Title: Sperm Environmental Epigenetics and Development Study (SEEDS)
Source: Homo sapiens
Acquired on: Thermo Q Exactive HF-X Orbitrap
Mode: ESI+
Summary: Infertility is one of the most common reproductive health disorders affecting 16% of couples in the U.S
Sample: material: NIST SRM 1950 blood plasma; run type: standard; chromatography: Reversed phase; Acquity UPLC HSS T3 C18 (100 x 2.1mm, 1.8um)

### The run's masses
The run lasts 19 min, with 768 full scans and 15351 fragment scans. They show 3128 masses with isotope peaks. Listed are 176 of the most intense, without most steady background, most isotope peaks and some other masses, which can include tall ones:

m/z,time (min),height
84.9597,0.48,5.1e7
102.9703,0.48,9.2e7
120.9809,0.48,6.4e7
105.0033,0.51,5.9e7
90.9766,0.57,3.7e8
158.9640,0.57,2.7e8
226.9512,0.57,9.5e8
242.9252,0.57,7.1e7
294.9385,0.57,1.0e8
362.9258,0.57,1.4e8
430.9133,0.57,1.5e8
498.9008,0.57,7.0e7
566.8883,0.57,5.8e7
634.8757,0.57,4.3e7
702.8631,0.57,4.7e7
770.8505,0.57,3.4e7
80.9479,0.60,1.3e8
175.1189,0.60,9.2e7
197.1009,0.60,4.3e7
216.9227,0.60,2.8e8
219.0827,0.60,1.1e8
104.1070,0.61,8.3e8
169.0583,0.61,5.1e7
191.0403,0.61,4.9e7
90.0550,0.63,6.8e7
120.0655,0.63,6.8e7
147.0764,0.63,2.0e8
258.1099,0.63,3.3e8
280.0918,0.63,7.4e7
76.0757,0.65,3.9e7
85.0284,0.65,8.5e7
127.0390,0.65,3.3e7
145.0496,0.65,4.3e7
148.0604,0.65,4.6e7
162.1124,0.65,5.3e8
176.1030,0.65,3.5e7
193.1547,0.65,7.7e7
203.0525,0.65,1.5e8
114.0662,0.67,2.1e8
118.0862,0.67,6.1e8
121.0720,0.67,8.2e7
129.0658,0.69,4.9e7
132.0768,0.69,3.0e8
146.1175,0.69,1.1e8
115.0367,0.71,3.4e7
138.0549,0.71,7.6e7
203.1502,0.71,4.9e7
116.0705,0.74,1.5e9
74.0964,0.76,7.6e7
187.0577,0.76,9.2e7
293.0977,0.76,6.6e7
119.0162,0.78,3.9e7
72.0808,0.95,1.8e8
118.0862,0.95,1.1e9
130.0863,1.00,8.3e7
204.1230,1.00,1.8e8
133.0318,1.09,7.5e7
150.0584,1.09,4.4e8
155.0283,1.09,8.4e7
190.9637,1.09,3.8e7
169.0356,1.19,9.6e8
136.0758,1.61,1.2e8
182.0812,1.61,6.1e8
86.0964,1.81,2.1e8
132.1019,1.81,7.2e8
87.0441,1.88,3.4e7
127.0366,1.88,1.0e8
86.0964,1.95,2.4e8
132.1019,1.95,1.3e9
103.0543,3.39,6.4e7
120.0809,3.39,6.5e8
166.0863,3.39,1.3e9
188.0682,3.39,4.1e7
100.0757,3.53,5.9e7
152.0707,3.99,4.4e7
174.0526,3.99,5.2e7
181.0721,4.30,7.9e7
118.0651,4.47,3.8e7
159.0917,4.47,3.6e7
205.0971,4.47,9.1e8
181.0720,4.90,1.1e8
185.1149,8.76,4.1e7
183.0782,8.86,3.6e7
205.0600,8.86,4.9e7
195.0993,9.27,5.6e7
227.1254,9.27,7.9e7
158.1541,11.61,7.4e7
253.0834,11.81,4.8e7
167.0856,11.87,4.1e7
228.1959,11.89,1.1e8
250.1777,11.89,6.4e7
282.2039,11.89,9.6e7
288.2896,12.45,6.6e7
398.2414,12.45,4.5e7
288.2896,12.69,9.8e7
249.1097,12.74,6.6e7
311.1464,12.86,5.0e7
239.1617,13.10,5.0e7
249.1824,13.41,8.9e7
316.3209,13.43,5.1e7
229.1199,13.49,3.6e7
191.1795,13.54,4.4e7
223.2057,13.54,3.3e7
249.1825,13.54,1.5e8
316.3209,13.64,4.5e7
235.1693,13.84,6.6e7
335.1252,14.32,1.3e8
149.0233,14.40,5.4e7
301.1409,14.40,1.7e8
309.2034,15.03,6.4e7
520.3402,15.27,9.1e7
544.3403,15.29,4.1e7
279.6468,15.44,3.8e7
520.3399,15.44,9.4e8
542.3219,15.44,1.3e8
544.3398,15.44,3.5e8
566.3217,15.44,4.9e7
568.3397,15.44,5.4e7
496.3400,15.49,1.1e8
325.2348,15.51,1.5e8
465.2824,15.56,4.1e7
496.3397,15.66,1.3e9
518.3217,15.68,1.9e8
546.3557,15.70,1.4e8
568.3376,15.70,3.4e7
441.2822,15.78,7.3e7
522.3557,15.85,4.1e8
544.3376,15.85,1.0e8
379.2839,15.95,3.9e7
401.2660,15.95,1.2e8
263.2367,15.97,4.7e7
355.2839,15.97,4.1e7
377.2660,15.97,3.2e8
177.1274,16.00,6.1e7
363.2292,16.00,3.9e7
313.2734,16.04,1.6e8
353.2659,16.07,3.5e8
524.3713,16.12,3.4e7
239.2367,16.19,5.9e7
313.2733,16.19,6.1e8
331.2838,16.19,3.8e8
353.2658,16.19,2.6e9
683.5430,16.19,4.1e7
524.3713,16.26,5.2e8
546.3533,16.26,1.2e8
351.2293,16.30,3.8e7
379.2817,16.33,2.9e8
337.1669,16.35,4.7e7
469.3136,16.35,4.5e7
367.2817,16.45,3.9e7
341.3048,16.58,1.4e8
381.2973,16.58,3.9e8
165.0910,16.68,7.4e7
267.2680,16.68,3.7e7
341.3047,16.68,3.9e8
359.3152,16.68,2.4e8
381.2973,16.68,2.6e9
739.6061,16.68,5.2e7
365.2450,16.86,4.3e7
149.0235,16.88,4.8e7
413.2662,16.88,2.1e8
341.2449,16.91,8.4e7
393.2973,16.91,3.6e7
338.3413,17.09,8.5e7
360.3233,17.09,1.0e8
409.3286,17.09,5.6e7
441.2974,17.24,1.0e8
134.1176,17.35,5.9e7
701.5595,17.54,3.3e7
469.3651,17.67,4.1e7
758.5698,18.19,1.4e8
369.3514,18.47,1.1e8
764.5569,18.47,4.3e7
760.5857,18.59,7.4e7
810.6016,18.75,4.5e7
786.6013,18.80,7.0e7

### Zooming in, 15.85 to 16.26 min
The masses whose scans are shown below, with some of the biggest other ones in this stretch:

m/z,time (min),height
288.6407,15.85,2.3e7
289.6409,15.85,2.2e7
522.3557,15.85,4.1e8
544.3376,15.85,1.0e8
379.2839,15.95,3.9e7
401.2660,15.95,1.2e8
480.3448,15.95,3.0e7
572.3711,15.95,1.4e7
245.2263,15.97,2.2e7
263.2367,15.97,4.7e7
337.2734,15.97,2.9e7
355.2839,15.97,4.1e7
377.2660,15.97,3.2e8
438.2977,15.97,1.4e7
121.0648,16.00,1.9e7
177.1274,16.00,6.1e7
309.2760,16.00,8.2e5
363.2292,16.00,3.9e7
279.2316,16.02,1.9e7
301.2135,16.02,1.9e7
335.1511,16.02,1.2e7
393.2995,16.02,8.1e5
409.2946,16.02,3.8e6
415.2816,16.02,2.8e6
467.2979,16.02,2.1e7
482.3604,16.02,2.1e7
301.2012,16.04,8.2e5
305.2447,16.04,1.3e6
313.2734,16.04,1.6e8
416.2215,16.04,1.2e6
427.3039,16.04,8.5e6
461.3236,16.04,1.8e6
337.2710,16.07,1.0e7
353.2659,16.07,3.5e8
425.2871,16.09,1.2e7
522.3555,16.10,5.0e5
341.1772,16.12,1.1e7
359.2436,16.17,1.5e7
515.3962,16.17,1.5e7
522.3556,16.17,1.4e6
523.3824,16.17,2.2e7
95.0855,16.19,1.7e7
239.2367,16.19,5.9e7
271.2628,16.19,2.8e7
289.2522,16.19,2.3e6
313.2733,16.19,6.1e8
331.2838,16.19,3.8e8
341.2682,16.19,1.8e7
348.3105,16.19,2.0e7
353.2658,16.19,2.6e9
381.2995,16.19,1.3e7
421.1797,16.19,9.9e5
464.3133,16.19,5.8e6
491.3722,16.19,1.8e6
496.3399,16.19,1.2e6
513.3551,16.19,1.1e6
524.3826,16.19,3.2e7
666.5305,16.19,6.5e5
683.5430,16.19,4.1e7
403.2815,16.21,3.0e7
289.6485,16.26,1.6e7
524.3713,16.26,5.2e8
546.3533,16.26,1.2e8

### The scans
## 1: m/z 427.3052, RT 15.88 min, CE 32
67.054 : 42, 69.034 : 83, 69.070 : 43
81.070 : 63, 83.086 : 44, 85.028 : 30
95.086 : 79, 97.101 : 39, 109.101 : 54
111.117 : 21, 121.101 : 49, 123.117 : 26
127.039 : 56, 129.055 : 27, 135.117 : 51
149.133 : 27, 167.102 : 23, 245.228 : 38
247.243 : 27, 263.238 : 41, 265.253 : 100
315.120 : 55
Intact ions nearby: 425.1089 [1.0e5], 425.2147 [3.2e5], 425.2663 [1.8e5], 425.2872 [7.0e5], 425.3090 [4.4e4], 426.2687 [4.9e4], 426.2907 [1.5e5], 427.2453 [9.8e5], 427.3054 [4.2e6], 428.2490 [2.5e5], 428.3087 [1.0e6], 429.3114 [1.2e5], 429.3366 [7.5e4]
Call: Composition C24H43O6+; not identified further. Estimated probability 0.98.
Assigned peaks:
265.253 C18H33O+
263.238 C18H31O+
247.243 C18H31+
245.228 C18H29+
149.133 C11H17+
135.117 C10H15+
129.055 C6H9O3+
127.039 C6H7O3+
123.117 C9H15+
121.101 C9H13+
111.117 C8H15+
109.101 C8H13+
97.101 C7H13+
95.086 C7H11+
85.028 C4H5O2+
83.086 C6H11+
81.070 C6H9+
69.070 C5H9+
69.034 C4H5O+
67.054 C5H7+

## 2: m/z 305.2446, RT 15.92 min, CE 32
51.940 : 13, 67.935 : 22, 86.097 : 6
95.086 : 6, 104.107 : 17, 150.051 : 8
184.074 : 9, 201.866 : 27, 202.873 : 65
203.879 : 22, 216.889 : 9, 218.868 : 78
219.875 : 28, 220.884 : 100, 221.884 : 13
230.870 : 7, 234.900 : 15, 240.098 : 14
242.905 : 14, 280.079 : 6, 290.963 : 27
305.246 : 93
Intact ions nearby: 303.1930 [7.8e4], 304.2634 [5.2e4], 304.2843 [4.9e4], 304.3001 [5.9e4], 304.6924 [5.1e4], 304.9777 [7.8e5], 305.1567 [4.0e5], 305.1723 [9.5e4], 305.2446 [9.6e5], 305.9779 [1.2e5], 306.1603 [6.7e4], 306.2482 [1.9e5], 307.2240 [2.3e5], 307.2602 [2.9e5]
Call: Composition C18H34NaO2+; not identified further. Another ion of the same compound would help confirm this. Much of the strong signal is not assigned to this ion. The spectrum may be mixed.

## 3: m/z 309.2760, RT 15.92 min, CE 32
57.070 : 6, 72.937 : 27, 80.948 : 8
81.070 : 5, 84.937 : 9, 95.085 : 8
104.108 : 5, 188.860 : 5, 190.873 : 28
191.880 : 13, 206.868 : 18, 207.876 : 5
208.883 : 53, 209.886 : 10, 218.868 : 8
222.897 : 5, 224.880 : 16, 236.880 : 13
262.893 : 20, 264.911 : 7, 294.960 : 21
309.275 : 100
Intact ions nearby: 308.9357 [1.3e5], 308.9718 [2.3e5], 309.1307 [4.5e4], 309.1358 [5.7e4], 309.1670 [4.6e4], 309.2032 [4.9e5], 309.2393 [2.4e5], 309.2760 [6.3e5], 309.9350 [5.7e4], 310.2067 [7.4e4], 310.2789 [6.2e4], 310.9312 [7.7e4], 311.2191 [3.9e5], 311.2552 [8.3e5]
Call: Low-mass fragments fit 95.085 C7H11+, 81.070 C6H9+, 57.070 C4H9+. The spectrum may be mixed.

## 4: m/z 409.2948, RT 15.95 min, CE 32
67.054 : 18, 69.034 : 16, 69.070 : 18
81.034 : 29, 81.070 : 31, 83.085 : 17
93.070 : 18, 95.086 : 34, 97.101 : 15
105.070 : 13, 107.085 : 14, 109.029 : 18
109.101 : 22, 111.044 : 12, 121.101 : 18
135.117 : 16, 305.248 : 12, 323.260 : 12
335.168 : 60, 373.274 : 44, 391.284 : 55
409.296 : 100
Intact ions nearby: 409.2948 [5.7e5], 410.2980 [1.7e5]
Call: Composition C24H41O5+; not identified further. Estimated probability 1.00.
Assigned peaks:
409.296 precursor
391.284 C24H39O4+
373.274 C24H37O3+
305.248 C20H33O2+
135.117 C10H15+
121.101 C9H13+
111.044 C6H7O2+
109.101 C8H13+
109.029 C6H5O2+
107.085 C8H11+
105.070 C8H9+
97.101 C7H13+
95.086 C7H11+
93.070 C7H9+
83.085 C6H11+
81.070 C6H9+
81.034 C5H5O+
69.070 C5H9+
69.034 C4H5O+
67.054 C5H7+

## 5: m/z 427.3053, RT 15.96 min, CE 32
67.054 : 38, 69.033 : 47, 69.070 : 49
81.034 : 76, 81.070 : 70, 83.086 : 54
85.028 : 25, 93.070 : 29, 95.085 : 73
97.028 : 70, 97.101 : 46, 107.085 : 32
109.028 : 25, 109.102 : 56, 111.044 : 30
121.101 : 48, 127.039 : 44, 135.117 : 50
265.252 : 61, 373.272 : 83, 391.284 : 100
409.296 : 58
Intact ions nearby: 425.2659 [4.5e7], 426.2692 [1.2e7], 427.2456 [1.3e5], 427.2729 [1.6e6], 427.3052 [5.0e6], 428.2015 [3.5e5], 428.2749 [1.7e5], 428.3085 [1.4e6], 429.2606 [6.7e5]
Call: Ion C24H43O6+, likely [M+H]+ of C24H42O6; structure open. Estimated probability 0.73.
Assigned peaks:
409.296 C24H41O5+
391.284 C24H39O4+
265.252 C18H33O+
135.117 C10H15+
127.039 C6H7O3+
121.101 C9H13+
111.044 C6H7O2+
109.102 C8H13+
109.028 C6H5O2+
107.085 C8H11+
97.101 C7H13+
97.028 C5H5O2+
95.085 C7H11+
93.070 C7H9+
85.028 C4H5O2+
83.086 C6H11+
81.070 C6H9+
81.034 C5H5O+
69.070 C5H9+
69.033 C4H5O+
67.054 C5H7+

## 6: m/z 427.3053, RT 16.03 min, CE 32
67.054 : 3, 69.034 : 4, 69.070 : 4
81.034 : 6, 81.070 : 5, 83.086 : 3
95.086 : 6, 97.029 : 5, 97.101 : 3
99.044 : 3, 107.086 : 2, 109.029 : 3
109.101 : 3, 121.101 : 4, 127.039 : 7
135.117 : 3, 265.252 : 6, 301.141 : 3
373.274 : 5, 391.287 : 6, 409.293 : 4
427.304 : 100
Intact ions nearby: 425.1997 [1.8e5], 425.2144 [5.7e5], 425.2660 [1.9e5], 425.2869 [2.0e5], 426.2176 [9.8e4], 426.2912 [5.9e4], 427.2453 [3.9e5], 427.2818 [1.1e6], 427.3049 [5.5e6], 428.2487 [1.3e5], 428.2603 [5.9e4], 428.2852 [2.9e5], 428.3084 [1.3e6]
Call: Ion C24H43O6+, likely [M+H]+ of C24H42O6; structure open. Estimated probability 0.71.
Assigned peaks:
427.304 precursor
373.274 C24H37O3+
265.252 C18H33O+
135.117 C10H15+
127.039 C6H7O3+
121.101 C9H13+
109.101 C8H13+
109.029 C6H5O2+
107.086 C8H11+
99.044 C5H7O2+
97.101 C7H13+
97.029 C5H5O2+
95.086 C7H11+
83.086 C6H11+
81.070 C6H9+
81.034 C5H5O+
69.070 C5H9+
69.034 C4H5O+
67.054 C5H7+

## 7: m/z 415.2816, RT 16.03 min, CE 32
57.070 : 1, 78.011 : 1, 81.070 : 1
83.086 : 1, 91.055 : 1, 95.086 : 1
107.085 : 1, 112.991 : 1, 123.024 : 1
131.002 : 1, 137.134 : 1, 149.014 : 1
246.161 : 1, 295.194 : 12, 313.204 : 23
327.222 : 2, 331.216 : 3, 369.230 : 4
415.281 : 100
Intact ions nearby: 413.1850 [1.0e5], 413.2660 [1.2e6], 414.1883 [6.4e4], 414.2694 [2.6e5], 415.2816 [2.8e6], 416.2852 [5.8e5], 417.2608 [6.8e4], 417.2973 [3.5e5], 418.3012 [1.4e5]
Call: Composition C24H40NaO4+; not identified further. A better scan would help confirm this.

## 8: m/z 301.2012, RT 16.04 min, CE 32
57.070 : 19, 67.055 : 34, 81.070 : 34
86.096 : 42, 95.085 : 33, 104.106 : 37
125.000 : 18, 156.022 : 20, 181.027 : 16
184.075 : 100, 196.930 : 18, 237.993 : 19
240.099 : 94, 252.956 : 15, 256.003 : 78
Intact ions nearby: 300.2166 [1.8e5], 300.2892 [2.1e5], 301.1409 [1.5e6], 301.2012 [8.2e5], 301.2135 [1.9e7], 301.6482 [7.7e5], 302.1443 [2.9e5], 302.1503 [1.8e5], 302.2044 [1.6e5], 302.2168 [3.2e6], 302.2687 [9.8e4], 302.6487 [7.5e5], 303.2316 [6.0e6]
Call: Low-mass fragments fit 95.085 C7H11+, 86.096 C5H12N+, 81.070 C6H9+, 67.055 C5H7+, 57.070 C4H9+. The spectrum may be mixed.

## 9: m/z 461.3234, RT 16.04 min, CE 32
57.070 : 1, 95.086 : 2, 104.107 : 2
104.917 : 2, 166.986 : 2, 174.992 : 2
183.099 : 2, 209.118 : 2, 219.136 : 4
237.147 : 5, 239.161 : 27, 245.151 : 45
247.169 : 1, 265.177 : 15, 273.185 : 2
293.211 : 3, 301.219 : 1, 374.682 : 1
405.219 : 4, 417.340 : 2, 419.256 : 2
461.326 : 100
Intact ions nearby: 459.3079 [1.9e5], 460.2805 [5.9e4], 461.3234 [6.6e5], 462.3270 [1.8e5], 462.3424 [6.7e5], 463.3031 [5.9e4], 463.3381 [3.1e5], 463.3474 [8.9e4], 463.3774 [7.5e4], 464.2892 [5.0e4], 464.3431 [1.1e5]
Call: Unassigned.

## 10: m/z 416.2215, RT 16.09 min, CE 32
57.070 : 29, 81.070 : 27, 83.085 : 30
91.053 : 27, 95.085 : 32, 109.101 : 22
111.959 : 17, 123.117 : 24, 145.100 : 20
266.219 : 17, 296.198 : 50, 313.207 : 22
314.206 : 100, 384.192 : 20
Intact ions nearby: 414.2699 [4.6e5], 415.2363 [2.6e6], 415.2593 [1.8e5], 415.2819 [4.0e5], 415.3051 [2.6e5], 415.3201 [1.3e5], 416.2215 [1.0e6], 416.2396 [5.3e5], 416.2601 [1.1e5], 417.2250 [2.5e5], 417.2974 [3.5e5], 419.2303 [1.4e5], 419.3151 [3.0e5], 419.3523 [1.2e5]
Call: Low-mass fragments fit 123.117 C9H15+, 109.101 C8H13+, 95.085 C7H11+, 83.085 C6H11+, 81.070 C6H9+, 57.070 C4H9+.

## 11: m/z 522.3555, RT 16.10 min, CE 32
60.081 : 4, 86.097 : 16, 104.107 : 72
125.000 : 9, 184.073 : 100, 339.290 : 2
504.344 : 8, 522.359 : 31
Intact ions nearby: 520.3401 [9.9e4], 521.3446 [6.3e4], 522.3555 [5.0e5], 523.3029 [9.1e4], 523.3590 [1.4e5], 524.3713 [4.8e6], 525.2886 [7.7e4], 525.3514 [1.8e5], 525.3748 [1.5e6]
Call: LPC 18:1, C26H52NO7P, [M+H]+; lysophosphatidylcholine by its class-specific fragments.
Assigned peaks:
522.359 precursor
504.344 C26H51NO6P+
184.073 C5H15NO4P+
125.000 C2H6O4P+
104.107 C5H14NO+
86.097 C5H12N+
60.081 C3H10N+

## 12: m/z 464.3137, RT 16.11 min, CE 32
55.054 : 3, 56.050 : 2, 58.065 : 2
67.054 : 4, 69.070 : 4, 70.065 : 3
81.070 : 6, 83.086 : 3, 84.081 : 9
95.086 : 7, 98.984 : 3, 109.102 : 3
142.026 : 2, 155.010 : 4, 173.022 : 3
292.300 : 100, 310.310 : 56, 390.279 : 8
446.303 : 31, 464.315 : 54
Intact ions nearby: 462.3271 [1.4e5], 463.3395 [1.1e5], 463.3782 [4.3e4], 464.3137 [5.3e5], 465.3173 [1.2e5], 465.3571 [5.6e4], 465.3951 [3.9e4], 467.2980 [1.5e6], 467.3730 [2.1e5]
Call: Ion C23H47NO6P+, likely [M+H]+ of C23H46NO6P; structure open. Estimated probability 0.98. Likely class: Glycerophospholipids.
Possible structures for C23H46NO6P [M+H]+ (probability):
CCCCCC=CCC=CCCCCCCCCNCCOP(=O)(O)OCC(O)CO (in silico), p=13%
not listed, p=87%
Assigned peaks:
464.315 precursor
446.303 C23H45NO5P+
310.310 C20H40NO+
292.300 C20H38N+
155.010 C3H8O5P+
95.086 C7H11+
84.081 C5H10N+
81.070 C6H9+
69.070 C5H9+
67.054 C5H7+

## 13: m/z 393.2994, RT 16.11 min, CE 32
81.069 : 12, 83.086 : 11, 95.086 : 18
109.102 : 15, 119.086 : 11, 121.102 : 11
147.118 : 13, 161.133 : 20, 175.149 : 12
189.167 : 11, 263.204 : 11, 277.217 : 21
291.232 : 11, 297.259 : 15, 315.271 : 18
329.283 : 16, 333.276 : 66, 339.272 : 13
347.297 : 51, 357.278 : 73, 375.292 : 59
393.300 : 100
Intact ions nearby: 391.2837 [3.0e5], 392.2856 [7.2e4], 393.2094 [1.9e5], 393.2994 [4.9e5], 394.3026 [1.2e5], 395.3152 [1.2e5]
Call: Composition C24H41O4+; not identified further.

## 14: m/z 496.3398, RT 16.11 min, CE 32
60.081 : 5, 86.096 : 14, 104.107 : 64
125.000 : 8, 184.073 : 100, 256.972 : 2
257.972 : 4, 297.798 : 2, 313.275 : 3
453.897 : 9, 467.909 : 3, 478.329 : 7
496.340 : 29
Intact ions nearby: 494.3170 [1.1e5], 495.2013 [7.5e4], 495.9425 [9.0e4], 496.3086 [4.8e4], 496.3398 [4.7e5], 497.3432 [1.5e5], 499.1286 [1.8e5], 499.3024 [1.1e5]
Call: Lipid: LPC 16:0 (C24H50NO7P, [M+H]+).
Assigned peaks:
496.340 precursor
478.329 C24H49NO6P+
184.073 C5H15NO4P+
125.000 C2H6O4P+
104.107 C5H14NO+
86.096 C5H12N+
60.081 C3H10N+

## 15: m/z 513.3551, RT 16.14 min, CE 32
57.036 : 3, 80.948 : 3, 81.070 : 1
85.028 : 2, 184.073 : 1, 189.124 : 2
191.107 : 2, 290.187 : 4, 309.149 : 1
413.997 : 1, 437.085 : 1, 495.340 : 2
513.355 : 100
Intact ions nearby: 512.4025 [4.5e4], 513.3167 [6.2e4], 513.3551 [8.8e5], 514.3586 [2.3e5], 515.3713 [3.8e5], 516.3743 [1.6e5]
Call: Composition C30H50NaO5+; not identified further. Another ion of the same compound would help confirm this. Estimated probability 0.92.
Assigned peaks:
513.355 precursor
290.187 C18H26O3+•
191.107 C12H15O2+
189.124 C11H18NaO+
85.028 C4H5O2+
81.070 C6H9+

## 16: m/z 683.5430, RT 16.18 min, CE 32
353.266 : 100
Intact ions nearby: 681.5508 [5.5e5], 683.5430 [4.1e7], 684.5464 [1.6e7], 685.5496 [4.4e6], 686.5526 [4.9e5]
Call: Ion formula probably C38H76NaO8+. A better scan would help confirm this. Estimated probability 0.80.
Assigned peaks:
353.266 C19H38NaO4+

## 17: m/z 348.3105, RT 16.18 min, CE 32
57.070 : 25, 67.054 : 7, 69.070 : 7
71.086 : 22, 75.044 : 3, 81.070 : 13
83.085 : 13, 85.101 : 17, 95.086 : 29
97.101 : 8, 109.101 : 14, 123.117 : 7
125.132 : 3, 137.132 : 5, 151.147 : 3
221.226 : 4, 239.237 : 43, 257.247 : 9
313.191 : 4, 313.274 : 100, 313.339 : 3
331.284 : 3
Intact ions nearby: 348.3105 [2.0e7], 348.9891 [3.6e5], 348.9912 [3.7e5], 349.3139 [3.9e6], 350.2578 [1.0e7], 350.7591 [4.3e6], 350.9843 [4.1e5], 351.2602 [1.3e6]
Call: [M+NH4]+ of C19H38O4. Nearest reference: MG 16:0; the fit is partial. Branching and the place of the chain on the backbone are not determined. Belongs to monoacylglycerol.
Assigned peaks:
331.284 C19H39O4+
313.274 C19H37O3+
257.247 C16H33O2+
239.237 C16H31O+
221.226 C16H29+
137.132 C10H17+
123.117 C9H15+
109.101 C8H13+
97.101 C7H13+
95.086 C7H11+
85.101 C6H13+
83.085 C6H11+
81.070 C6H9+
75.044 C3H7O2+
71.086 C5H11+

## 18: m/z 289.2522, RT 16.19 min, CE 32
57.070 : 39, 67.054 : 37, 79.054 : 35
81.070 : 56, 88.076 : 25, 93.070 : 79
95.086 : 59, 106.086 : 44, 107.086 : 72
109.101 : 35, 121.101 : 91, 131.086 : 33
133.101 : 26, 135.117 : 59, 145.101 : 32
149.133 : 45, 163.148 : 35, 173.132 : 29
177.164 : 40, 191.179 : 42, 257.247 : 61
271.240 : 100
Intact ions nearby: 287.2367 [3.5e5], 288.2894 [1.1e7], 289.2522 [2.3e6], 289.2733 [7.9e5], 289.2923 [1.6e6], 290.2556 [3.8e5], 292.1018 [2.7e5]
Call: Low-mass fragments fit 163.148 C12H19+, 149.133 C11H17+, 145.101 C11H13+, 135.117 C10H15+, 133.101 C10H13+, 131.086 C10H11+, 121.101 C9H13+, 109.101 C8H13+, 107.086 C8H11+, 95.086 C7H11+, 93.070 C7H9+, 88.076 C4H10NO+, 81.070 C6H9+, 79.054 C6H7+, 67.054 C5H7+, 57.070 C4H9+. The spectrum may be mixed.

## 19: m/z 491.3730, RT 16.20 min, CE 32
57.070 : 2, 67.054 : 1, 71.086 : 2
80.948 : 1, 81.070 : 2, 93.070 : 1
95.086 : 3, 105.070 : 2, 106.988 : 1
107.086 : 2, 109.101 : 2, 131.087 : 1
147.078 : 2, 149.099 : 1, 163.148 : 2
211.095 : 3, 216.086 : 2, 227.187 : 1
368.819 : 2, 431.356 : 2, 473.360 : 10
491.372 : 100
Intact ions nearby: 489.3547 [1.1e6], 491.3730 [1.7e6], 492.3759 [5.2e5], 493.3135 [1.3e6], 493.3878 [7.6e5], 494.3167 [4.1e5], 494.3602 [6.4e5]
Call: Composition C30H51O5+; not identified further. A better scan would help confirm this.

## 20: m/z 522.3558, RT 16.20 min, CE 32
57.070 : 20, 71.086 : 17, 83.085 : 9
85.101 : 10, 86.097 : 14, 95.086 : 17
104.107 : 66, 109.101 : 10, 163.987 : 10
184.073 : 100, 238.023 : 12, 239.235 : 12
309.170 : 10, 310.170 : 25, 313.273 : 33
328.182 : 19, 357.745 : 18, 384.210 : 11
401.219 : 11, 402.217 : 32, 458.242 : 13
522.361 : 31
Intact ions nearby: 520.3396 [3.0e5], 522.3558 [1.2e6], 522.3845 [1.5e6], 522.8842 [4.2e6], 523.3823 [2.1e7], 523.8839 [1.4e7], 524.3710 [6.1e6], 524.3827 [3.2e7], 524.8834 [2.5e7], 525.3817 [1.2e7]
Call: Composition C26H53NO7P+; not identified further. Estimated probability 0.98. Likely class: Glycerophospholipids.
Assigned peaks:
522.361 precursor
313.273 C19H37O3+
184.073 C5H15NO4P+
109.101 C8H13+
104.107 C5H14NO+
95.086 C7H11+
86.097 C5H12N+
85.101 C6H13+
83.085 C6H11+
71.086 C5H11+
57.070 C4H9+

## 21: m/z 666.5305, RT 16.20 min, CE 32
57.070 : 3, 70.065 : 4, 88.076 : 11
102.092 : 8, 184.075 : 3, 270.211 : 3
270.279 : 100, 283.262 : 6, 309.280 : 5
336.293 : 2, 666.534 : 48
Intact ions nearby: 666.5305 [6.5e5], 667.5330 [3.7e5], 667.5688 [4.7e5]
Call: Low-mass fragments fit 102.092 C5H12NO+, 88.076 C4H10NO+.

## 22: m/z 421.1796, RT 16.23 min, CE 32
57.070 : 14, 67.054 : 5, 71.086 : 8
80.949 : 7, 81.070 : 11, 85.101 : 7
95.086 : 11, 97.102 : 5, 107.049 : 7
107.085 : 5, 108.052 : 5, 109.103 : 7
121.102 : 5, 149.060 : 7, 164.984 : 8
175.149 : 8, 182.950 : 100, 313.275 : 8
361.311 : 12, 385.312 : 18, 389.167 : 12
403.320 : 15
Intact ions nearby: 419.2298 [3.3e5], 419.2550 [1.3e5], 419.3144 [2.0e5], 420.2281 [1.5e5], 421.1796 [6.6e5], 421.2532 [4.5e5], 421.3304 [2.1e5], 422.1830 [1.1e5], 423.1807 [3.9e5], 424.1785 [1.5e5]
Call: Low-mass fragments fit 107.049 C7H7O+, 95.086 C7H11+, 85.101 C6H13+, 81.070 C6H9+, 71.086 C5H11+, 57.070 C4H9+. The spectrum may be mixed.

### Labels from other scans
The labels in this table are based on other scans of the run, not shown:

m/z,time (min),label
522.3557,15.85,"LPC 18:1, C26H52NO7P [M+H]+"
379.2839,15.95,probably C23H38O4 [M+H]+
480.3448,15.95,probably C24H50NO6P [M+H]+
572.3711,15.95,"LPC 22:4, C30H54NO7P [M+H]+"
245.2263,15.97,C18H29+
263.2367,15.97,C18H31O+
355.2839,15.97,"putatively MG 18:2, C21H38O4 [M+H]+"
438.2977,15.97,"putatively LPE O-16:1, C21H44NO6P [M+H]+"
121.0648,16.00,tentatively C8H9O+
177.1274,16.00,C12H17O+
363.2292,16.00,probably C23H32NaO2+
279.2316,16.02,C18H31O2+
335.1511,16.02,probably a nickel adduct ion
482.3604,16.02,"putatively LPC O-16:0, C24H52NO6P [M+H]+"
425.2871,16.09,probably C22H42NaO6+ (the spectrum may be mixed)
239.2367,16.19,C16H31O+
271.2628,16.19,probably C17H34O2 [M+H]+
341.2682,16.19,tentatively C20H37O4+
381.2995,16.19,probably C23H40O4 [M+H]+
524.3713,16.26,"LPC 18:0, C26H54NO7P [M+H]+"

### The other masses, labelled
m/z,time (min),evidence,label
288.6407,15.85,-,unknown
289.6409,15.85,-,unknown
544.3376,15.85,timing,probably [M+Na]+ of the molecule that gives 522.3557 (LPC 18:1)
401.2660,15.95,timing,probably [M+Na]+ of the molecule that gives 379.2839 (C23H38O4)
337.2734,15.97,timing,probably [M+H-H2O]+ of the molecule that gives 355.2839 (putatively MG 18:2)
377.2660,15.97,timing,probably [M+Na]+ of the molecule that gives 355.2839 (putatively MG 18:2)
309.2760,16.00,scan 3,unknown
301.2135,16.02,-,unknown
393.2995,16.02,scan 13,probably C24H41O4+
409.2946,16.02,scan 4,C24H41O5+
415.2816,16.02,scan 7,probably C24H40NaO4+
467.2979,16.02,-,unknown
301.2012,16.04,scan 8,unknown
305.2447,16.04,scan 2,probably C18H34NaO2+ (the spectrum may be mixed)
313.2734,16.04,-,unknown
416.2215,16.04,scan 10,unknown
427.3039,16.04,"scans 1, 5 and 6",probably C24H42O6 [M+H]+
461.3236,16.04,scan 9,unknown
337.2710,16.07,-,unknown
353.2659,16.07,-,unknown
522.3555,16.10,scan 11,"LPC 18:1, C26H52NO7P [M+H]+"
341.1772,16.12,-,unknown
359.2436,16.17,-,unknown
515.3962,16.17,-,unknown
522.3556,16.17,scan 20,C26H53NO7P+
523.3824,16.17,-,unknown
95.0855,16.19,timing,probably an in-source fragment of the molecule that gives 348.3105 (tentatively MG 16:0 or an isomer)
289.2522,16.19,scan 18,unknown
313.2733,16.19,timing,probably [M+H-H2O]+ of the molecule that gives 348.3105 (tentatively MG 16:0 or an isomer)
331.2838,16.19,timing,probably [M+H]+ of the molecule that gives 348.3105 (tentatively MG 16:0 or an isomer)
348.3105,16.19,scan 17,"tentatively MG 16:0 or an isomer, C19H38O4 [M+NH4]+"
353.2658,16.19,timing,probably [M+Na]+ of the molecule that gives 348.3105 (tentatively MG 16:0 or an isomer)
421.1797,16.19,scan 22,unknown
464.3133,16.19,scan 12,probably C23H46NO6P [M+H]+
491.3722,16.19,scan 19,probably C30H51O5+
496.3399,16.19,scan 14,"LPC 16:0, C24H50NO7P [M+H]+"
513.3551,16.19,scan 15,probably C30H50NaO5+
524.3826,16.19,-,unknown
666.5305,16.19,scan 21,unknown
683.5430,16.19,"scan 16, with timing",probably [2M+Na]+ of the molecule that gives 348.3105 (tentatively MG 16:0 or an isomer)
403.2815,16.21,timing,probably [M+Na]+ of the molecule that gives 381.2995 (C23H40O4)
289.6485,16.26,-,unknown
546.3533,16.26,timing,probably [M+Na]+ of the molecule that gives 524.3713 (LPC 18:0)

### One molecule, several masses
- At 15.85 min, 2 masses probably come from one molecule, LPC 18:1 (C26H52NO7P): 522.3557 [M+H]+ and 544.3376 [M+Na]+.
- At 15.95 min, 2 masses probably come from one molecule, C23H38O4: 379.2839 [M+H]+ and 401.2660 [M+Na]+.
- At 15.97 min, 3 masses probably come from one molecule, putatively MG 18:2 (C21H38O4): 355.2839 [M+H]+, 377.2660 [M+Na]+ and 337.2734 [M+H-H2O]+.
- At 16.19 min, 6 masses probably come from one molecule, tentatively MG 16:0 or an isomer (C19H38O4): 348.3105 [M+NH4]+, 331.2838 [M+H]+, 353.2658 [M+Na]+, 313.2733 [M+H-H2O]+, 683.5430 [2M+Na]+ and 95.0855 fragment.
- At 16.19 min, 2 masses probably come from one molecule, C23H40O4: 381.2995 [M+H]+ and 403.2815 [M+Na]+.
- At 16.26 min, 2 masses probably come from one molecule, LPC 18:0 (C26H54NO7P): 524.3713 [M+H]+ and 546.3533 [M+Na]+.